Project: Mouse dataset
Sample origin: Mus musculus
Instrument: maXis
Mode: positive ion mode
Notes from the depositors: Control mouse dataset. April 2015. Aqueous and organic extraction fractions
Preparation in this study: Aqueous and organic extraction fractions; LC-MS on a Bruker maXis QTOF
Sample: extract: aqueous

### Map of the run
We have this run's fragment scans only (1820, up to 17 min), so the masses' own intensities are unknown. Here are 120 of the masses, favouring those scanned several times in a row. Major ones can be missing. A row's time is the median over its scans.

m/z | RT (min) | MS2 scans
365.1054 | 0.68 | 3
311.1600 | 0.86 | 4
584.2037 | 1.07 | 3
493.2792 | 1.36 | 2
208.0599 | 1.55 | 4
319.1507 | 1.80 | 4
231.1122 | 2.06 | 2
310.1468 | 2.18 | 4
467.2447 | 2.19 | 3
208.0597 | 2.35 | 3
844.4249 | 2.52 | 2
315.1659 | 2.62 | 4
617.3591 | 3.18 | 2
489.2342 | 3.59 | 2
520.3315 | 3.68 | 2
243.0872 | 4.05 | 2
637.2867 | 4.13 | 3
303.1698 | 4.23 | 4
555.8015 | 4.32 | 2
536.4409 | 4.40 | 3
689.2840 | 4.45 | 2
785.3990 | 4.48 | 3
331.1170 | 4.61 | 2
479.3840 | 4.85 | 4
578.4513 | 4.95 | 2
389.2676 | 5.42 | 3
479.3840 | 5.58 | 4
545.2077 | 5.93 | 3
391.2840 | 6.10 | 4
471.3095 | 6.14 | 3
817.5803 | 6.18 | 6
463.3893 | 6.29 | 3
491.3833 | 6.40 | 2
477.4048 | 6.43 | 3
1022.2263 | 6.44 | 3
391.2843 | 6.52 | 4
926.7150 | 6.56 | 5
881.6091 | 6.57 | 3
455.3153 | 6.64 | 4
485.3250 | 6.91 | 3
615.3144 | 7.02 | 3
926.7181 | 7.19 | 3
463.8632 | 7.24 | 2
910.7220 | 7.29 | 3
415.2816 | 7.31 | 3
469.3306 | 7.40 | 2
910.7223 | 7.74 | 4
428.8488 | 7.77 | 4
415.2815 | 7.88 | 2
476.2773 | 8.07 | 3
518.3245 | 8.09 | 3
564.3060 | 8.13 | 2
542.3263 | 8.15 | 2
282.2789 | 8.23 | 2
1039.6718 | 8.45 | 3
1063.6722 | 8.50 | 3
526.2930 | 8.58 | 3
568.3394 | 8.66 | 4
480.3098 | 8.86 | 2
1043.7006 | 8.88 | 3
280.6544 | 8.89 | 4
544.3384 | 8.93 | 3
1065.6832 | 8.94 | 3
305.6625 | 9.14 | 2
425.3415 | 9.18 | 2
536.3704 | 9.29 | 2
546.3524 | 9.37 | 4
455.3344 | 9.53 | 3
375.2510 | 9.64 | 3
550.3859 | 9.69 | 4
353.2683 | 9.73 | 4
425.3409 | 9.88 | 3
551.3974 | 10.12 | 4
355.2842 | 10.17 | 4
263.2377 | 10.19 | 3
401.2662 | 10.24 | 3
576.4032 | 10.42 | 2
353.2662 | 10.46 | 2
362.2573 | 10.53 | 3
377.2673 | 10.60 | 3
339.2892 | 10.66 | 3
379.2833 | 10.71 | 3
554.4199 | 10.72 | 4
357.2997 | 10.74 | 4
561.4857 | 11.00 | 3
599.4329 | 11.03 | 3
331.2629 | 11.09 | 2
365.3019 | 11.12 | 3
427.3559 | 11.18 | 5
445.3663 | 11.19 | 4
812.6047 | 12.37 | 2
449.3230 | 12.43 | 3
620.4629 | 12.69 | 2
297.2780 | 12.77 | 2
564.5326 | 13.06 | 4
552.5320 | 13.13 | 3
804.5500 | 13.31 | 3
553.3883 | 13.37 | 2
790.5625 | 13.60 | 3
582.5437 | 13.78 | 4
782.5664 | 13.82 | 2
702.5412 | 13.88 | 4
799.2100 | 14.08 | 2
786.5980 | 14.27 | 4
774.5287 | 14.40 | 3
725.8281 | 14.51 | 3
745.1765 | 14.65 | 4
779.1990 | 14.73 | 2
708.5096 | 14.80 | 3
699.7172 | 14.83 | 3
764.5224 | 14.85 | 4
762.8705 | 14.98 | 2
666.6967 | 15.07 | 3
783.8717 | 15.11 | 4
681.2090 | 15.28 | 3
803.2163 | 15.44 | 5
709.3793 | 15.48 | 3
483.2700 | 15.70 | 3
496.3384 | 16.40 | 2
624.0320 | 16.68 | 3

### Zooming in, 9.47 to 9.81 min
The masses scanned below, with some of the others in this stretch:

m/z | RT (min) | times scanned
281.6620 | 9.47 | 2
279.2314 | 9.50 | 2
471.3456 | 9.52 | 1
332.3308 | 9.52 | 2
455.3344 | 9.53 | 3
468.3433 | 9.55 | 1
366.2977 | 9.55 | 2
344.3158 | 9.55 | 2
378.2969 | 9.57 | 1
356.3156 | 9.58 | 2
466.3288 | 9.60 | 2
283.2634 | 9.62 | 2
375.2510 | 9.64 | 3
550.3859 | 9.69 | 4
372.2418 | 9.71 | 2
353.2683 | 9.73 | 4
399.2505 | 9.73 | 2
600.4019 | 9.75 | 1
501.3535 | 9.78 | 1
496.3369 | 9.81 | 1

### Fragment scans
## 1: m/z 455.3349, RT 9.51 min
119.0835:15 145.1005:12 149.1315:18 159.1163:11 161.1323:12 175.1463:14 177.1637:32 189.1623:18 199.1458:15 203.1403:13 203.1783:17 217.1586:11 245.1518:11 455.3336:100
By mass alone: 161.1323 C12H17+, 159.1163 C12H15+, 149.1315 C11H17+, 145.1005 C11H13+.

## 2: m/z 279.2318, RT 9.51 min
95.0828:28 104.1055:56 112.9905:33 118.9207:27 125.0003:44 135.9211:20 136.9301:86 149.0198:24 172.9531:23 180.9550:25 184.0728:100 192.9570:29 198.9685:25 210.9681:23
No annotation.

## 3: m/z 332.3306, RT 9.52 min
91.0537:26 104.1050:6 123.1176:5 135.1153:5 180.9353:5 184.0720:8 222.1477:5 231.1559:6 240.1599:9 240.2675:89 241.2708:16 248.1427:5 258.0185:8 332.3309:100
Tentatively Benzyl-dimethyl-tetradecylammonium, CCCCCCCCCCCCCC[N+](C)(C)Cc1ccccc1 or a related isomer (C23H42N, [M]+). Likely class: Benzene and substituted derivatives.
Assigned peaks: 91.0537 = C7H7+; 135.1153 = C10H15+; 240.2675 = C16H34N+; 332.3309 = precursor

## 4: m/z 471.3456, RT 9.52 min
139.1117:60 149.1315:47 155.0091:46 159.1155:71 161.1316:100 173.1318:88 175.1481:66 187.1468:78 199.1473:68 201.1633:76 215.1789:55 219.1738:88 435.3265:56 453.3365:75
C30H46O4, [M+H]+: C=C(C)C1CCC2(C(=O)O)CCC3(C)C(CCC4C5(C)CCC(=O)C(C)(C)C5C(O)CC43C)C12 or an isomer (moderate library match). Compound class: Lipids and lipid-like molecules / Prenol lipids.
Assigned peaks: 149.1315 = C11H17+; 159.1155 = C12H15+; 161.1316 = C12H17+; 173.1318 = C13H17+; 175.1481 = C13H19+; 187.1468 = C14H19+; 199.1473 = C15H19+; 201.1633 = C15H21+; 215.1789 = C16H23+; 219.1738 = C15H23O+; 435.3265 = C30H43O2+; 453.3365 = C30H45O3+

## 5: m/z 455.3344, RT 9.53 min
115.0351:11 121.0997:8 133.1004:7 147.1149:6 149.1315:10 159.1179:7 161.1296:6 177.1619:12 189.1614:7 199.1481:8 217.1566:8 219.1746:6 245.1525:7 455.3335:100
By mass alone: 149.1315 C11H17+, 133.1004 C10H13+.

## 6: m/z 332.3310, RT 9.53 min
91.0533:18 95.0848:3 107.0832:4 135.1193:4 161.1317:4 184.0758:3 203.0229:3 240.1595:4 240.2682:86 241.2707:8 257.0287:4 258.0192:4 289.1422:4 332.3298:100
Tentatively Benzyl-dimethyl-tetradecylammonium, CCCCCCCCCCCCCC[N+](C)(C)Cc1ccccc1 or a related isomer (C23H42N, [M]+). Likely class: Benzene and substituted derivatives.
Assigned peaks: 91.0533 = C7H7+; 95.0848 = C7H11+; 161.1317 = C12H17+; 240.2682 = C16H34N+; 332.3298 = precursor

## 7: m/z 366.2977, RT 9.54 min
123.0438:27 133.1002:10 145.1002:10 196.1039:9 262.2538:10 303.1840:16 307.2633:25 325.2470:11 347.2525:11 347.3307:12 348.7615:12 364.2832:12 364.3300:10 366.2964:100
Composition C20H41NNaO3+; not identified further. Another ion of the same compound would help confirm this.

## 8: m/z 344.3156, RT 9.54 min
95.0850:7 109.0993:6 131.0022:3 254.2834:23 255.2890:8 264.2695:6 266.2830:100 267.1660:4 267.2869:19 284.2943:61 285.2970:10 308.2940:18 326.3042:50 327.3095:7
[M+H]+ of Cer 20:0;O2, C20H41NO3.
Assigned peaks: 95.0850 = C7H11+; 254.2834 = C17H36N+; 266.2830 = C18H36N+; 284.2943 = C18H38NO+; 308.2940 = C20H38NO+; 326.3042 = C20H40NO2+

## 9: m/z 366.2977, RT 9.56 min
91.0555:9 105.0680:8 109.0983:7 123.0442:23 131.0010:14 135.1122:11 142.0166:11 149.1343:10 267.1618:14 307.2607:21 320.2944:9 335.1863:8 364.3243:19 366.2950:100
Comes out with scan 8, and the two masses fit one molecule, C20H41NO3, as [M+H]+ there and [M+Na]+ here. The ion is then C20H41NNaO3+.

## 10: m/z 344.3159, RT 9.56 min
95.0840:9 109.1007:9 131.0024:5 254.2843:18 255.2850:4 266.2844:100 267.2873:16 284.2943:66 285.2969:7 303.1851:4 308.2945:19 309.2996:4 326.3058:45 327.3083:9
[M+H]+ of Cer 20:0;O2, C20H41NO3.
Assigned peaks: 109.1007 = C8H13+; 254.2843 = C17H36N+; 266.2844 = C18H36N+; 284.2943 = C18H38NO+; 308.2945 = C20H38NO+; 326.3058 = C20H40NO2+

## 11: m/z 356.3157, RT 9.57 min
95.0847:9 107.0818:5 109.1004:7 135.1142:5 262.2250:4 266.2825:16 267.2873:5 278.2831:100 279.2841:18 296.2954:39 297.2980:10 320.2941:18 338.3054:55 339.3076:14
A weak lead: Cer 21:1;O2, C21H41NO3, [M+H]+.
Assigned peaks: 95.0847 = C7H11+; 109.1004 = C8H13+; 266.2825 = C18H36N+; 278.2831 = C19H36N+; 296.2954 = C19H38NO+; 320.2941 = C21H38NO+; 338.3054 = C21H40NO2+

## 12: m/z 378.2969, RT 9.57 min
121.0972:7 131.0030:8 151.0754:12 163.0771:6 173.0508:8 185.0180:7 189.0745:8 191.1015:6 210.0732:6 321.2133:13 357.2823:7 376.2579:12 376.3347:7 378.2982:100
Appears at about the same time as scan 11, and the two masses fit one molecule, C21H41NO3, as [M+H]+ there and [M+Na]+ here. So this ion is probably C21H41NNaO3+.

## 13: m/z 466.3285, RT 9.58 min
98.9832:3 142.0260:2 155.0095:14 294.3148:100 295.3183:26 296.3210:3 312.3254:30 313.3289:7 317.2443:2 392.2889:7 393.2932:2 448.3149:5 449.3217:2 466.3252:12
Likely formula C23H48NO6P ([M+H]+, ion C23H49NO6P+). Likely class: Glycerophospholipids.
Assigned peaks: 155.0095 = C3H8O5P+; 294.3148 = C20H40N+; 312.3254 = C20H42NO+; 392.2889 = C20H43NO4P+; 448.3149 = C23H47NO5P+; 466.3252 = precursor
Candidates for C23H48NO6P [M+H]+, with the chance of each: 9% CCCCCCCCC=CCCCCCCCCNCCOP(=O)(O)OCC(O)CO (in silico); 91% other

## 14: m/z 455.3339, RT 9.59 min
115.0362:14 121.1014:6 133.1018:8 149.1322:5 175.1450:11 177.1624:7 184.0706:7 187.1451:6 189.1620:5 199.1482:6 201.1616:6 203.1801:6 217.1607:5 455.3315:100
By mass alone: 149.1322 C11H17+, 121.1014 C9H13+.

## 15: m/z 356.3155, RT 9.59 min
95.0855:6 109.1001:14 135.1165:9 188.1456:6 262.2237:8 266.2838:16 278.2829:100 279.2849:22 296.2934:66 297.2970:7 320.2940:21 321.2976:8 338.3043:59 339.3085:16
A weak lead: Cer 21:1;O2, C21H41NO3, [M+H]+.
Assigned peaks: 95.0855 = C7H11+; 109.1001 = C8H13+; 135.1165 = C10H15+; 266.2838 = C18H36N+; 278.2829 = C19H36N+; 296.2934 = C19H38NO+; 320.2940 = C21H38NO+; 338.3043 = C21H40NO2+

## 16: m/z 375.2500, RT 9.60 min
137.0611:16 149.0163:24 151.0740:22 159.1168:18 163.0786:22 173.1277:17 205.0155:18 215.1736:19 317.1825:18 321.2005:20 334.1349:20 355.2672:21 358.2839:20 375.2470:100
Best ion formula, uncertain: C21H36NaO4+. Another ion of the same compound would help confirm this. Much of the strong signal is not assigned to this ion.

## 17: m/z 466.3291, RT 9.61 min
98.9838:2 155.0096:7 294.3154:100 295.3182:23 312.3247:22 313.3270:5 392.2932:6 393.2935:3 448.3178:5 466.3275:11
Likely formula C23H48NO6P ([M+H]+, ion C23H49NO6P+). Likely class: Glycerophospholipids.
Assigned peaks: 155.0096 = C3H8O5P+; 294.3154 = C20H40N+; 312.3247 = C20H42NO+; 448.3178 = C23H47NO5P+; 466.3275 = precursor
Candidates for C23H48NO6P [M+H]+, with the chance of each: 9% CCCCCCCCC=CCCCCCCCCNCCOP(=O)(O)OCC(O)CO (in silico); 91% other

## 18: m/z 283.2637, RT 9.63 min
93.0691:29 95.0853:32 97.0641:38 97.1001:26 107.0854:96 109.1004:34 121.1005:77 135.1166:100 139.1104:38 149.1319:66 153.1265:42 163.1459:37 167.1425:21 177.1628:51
Likely formula C18H34O2 ([M+H]+, ion C18H35O2+). Likely class: Fatty Acyls.
Assigned peaks: 93.0691 = C7H9+; 95.0853 = C7H11+; 97.0641 = C6H9O+; 97.1001 = C7H13+; 107.0854 = C8H11+; 109.1004 = C8H13+; 121.1005 = C9H13+; 135.1166 = C10H15+; 139.1104 = C9H15O+; 149.1319 = C11H17+; 153.1265 = C10H17O+; 167.1425 = C11H19O+

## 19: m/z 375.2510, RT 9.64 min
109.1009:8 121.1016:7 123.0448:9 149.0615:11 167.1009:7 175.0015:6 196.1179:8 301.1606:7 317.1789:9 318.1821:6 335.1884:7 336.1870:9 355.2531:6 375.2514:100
Composition C21H36NaO4+; not identified further. Another ion of the same compound would help confirm this.

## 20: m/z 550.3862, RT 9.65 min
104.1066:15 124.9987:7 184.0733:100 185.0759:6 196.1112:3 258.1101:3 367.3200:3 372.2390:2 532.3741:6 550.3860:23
lysophosphatidylcholine; LPC 20:1; C28H56NO7P; [M+H]+.
Assigned peaks: 104.1066 = C5H14NO+; 124.9987 = C2H6O4P+; 184.0733 = C5H15NO4P+; 532.3741 = C28H55NO6P+; 550.3860 = precursor

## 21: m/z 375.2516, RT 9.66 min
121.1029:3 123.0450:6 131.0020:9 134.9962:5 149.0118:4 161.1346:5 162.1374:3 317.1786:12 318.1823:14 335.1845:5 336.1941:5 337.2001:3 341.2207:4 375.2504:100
Composition C21H36NaO4+; not identified further. Another ion of the same compound would help confirm this.

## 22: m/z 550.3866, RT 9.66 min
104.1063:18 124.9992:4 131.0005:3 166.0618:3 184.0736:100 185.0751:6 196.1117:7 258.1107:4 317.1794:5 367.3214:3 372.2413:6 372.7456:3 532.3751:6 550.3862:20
LPC 20:1, C28H56NO7P, [M+H]+; lysophosphatidylcholine by its class-specific fragments. Double-bond position and branching are not determined.
Assigned peaks: 104.1063 = C5H14NO+; 124.9992 = C2H6O4P+; 184.0736 = C5H15NO4P+; 196.1117 = C14H14N+; 532.3751 = C28H55NO6P+; 550.3862 = precursor

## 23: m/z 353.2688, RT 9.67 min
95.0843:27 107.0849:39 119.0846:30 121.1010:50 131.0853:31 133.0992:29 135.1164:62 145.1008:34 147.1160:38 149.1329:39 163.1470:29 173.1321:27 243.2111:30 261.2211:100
Probably MG 18:3, C21H36O4, as [M+H]+.
Assigned peaks: 95.0843 = C7H11+; 107.0849 = C8H11+; 119.0846 = C9H11+; 121.1010 = C9H13+; 131.0853 = C10H11+; 135.1164 = C10H15+; 145.1008 = C11H13+; 147.1160 = C11H15+; 163.1470 = C12H19+; 173.1321 = C13H17+; 243.2111 = C18H27+; 261.2211 = C18H29O+

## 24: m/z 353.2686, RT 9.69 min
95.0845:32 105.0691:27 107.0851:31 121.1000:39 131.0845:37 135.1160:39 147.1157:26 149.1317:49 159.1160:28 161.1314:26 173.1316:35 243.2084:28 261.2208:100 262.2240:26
A weak lead: MG 18:3, C21H36O4, [M+H]+.
Assigned peaks: 95.0845 = C7H11+; 105.0691 = C8H9+; 107.0851 = C8H11+; 121.1000 = C9H13+; 131.0845 = C10H11+; 135.1160 = C10H15+; 147.1157 = C11H15+; 149.1317 = C11H17+; 159.1160 = C12H15+; 161.1314 = C12H17+; 173.1316 = C13H17+; 243.2084 = C18H27+; 261.2208 = C18H29O+

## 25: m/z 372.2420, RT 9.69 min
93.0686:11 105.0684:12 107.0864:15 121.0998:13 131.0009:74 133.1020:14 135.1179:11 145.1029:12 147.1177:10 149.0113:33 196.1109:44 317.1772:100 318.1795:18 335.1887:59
By mass alone: 121.0998 C9H13+, 93.0686 C7H9+.

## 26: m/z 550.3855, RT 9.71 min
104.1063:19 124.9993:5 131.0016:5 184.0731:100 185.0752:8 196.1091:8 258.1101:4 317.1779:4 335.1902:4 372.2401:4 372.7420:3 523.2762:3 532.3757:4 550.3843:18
LPC 20:1, C28H56NO7P, [M+H]+; lysophosphatidylcholine by its class-specific fragments.
Assigned peaks: 104.1063 = C5H14NO+; 124.9993 = C2H6O4P+; 184.0731 = C5H15NO4P+; 196.1091 = C7H19NO3P+; 550.3843 = precursor

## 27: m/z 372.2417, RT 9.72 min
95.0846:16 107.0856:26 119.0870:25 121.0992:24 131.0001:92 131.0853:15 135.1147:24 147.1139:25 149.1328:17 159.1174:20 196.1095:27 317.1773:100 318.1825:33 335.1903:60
By mass alone: 149.1328 C11H17+, 131.0853 C10H11+, 107.0856 C8H11+, 95.0846 C7H11+.

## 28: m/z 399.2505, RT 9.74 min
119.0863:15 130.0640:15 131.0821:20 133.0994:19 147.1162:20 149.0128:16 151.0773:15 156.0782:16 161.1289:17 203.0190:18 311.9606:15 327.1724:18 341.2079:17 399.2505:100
Best ion formula, uncertain: C23H36NaO4+.

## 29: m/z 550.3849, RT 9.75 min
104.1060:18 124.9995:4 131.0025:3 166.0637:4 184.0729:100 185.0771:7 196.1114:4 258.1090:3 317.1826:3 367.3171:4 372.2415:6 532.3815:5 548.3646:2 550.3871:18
LPC 20:1, C28H56NO7P, [M+H]+; lysophosphatidylcholine by its class-specific fragments. The chain is known only by its carbons and double bonds.
Assigned peaks: 104.1060 = C5H14NO+; 124.9995 = C2H6O4P+; 184.0729 = C5H15NO4P+; 550.3871 = precursor

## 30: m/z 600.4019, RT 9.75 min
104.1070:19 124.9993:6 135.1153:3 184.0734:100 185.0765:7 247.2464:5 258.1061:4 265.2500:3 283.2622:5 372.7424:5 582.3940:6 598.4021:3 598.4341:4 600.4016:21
Lipid: LPC 24:4 (C32H58NO7P, [M+H]+).
Assigned peaks: 104.1070 = C5H14NO+; 124.9993 = C2H6O4P+; 184.0734 = C5H15NO4P+; 283.2622 = C18H35O2+; 600.4016 = precursor

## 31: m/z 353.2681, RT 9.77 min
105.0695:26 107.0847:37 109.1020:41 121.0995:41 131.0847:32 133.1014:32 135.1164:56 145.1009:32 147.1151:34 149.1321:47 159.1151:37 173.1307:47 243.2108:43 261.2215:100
Probably MG 18:3, C21H36O4, as [M+H]+.
Assigned peaks: 105.0695 = C8H9+; 107.0847 = C8H11+; 131.0847 = C10H11+; 133.1014 = C10H13+; 135.1164 = C10H15+; 145.1009 = C11H13+; 149.1321 = C11H17+; 243.2108 = C18H27+; 261.2215 = C18H29O+

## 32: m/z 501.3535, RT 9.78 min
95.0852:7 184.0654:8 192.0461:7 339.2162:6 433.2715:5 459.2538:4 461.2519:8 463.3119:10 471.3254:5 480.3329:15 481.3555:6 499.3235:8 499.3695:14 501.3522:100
By mass alone: 95.0852 C7H11+.

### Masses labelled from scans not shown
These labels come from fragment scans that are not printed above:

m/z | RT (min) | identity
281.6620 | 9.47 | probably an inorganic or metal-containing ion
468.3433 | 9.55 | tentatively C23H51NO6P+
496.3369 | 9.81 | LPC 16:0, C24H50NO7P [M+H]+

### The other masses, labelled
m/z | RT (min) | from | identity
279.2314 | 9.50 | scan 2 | unassigned
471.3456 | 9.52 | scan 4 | tentatively C=C(C)C1CCC2(C(=O)O)CCC3(C)C(CCC4C5(C)CCC(=O)C(C)(C)C5C(O)CC43C)C12 or an isomer, C30H46O4 [M+H]+
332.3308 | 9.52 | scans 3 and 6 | tentatively Benzyl-dimethyl-tetradecylammonium or an isomer, C23H42N [M]+, usually a lab contaminant
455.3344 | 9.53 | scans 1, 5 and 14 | unassigned
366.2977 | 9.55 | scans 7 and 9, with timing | probably [M+Na]+ of the molecule that gives 344.3158 (Cer 20:0;O2)
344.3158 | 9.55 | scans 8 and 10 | Cer 20:0;O2, C20H41NO3 [M+H]+
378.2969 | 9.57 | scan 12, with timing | probably [M+Na]+ of the molecule that gives 356.3156 (tentatively Cer 21:1;O2)
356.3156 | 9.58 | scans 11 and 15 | tentatively Cer 21:1;O2, C21H41NO3 [M+H]+
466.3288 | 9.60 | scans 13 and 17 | probably C23H48NO6P [M+H]+
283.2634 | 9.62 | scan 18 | probably C18H34O2 [M+H]+
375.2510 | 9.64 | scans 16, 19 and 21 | tentatively C21H36NaO4+ (the spectrum may be mixed)
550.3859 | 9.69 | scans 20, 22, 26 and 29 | LPC 20:1, C28H56NO7P [M+H]+
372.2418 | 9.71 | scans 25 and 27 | unassigned
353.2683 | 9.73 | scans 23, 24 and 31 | likely MG 18:3, C21H36O4 [M+H]+
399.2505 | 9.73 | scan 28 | tentatively C23H36NaO4+
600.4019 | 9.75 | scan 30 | LPC 24:4, C32H58NO7P [M+H]+
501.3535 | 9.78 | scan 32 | unassigned

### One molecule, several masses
- At 9.55 min, 2 masses probably come from one molecule, Cer 20:0;O2 (C20H41NO3): 344.3158 [M+H]+ and 366.2977 [M+Na]+.
- At 9.58 min, 2 masses probably come from one molecule, tentatively Cer 21:1;O2 (C21H41NO3): 356.3156 [M+H]+ and 378.2969 [M+Na]+.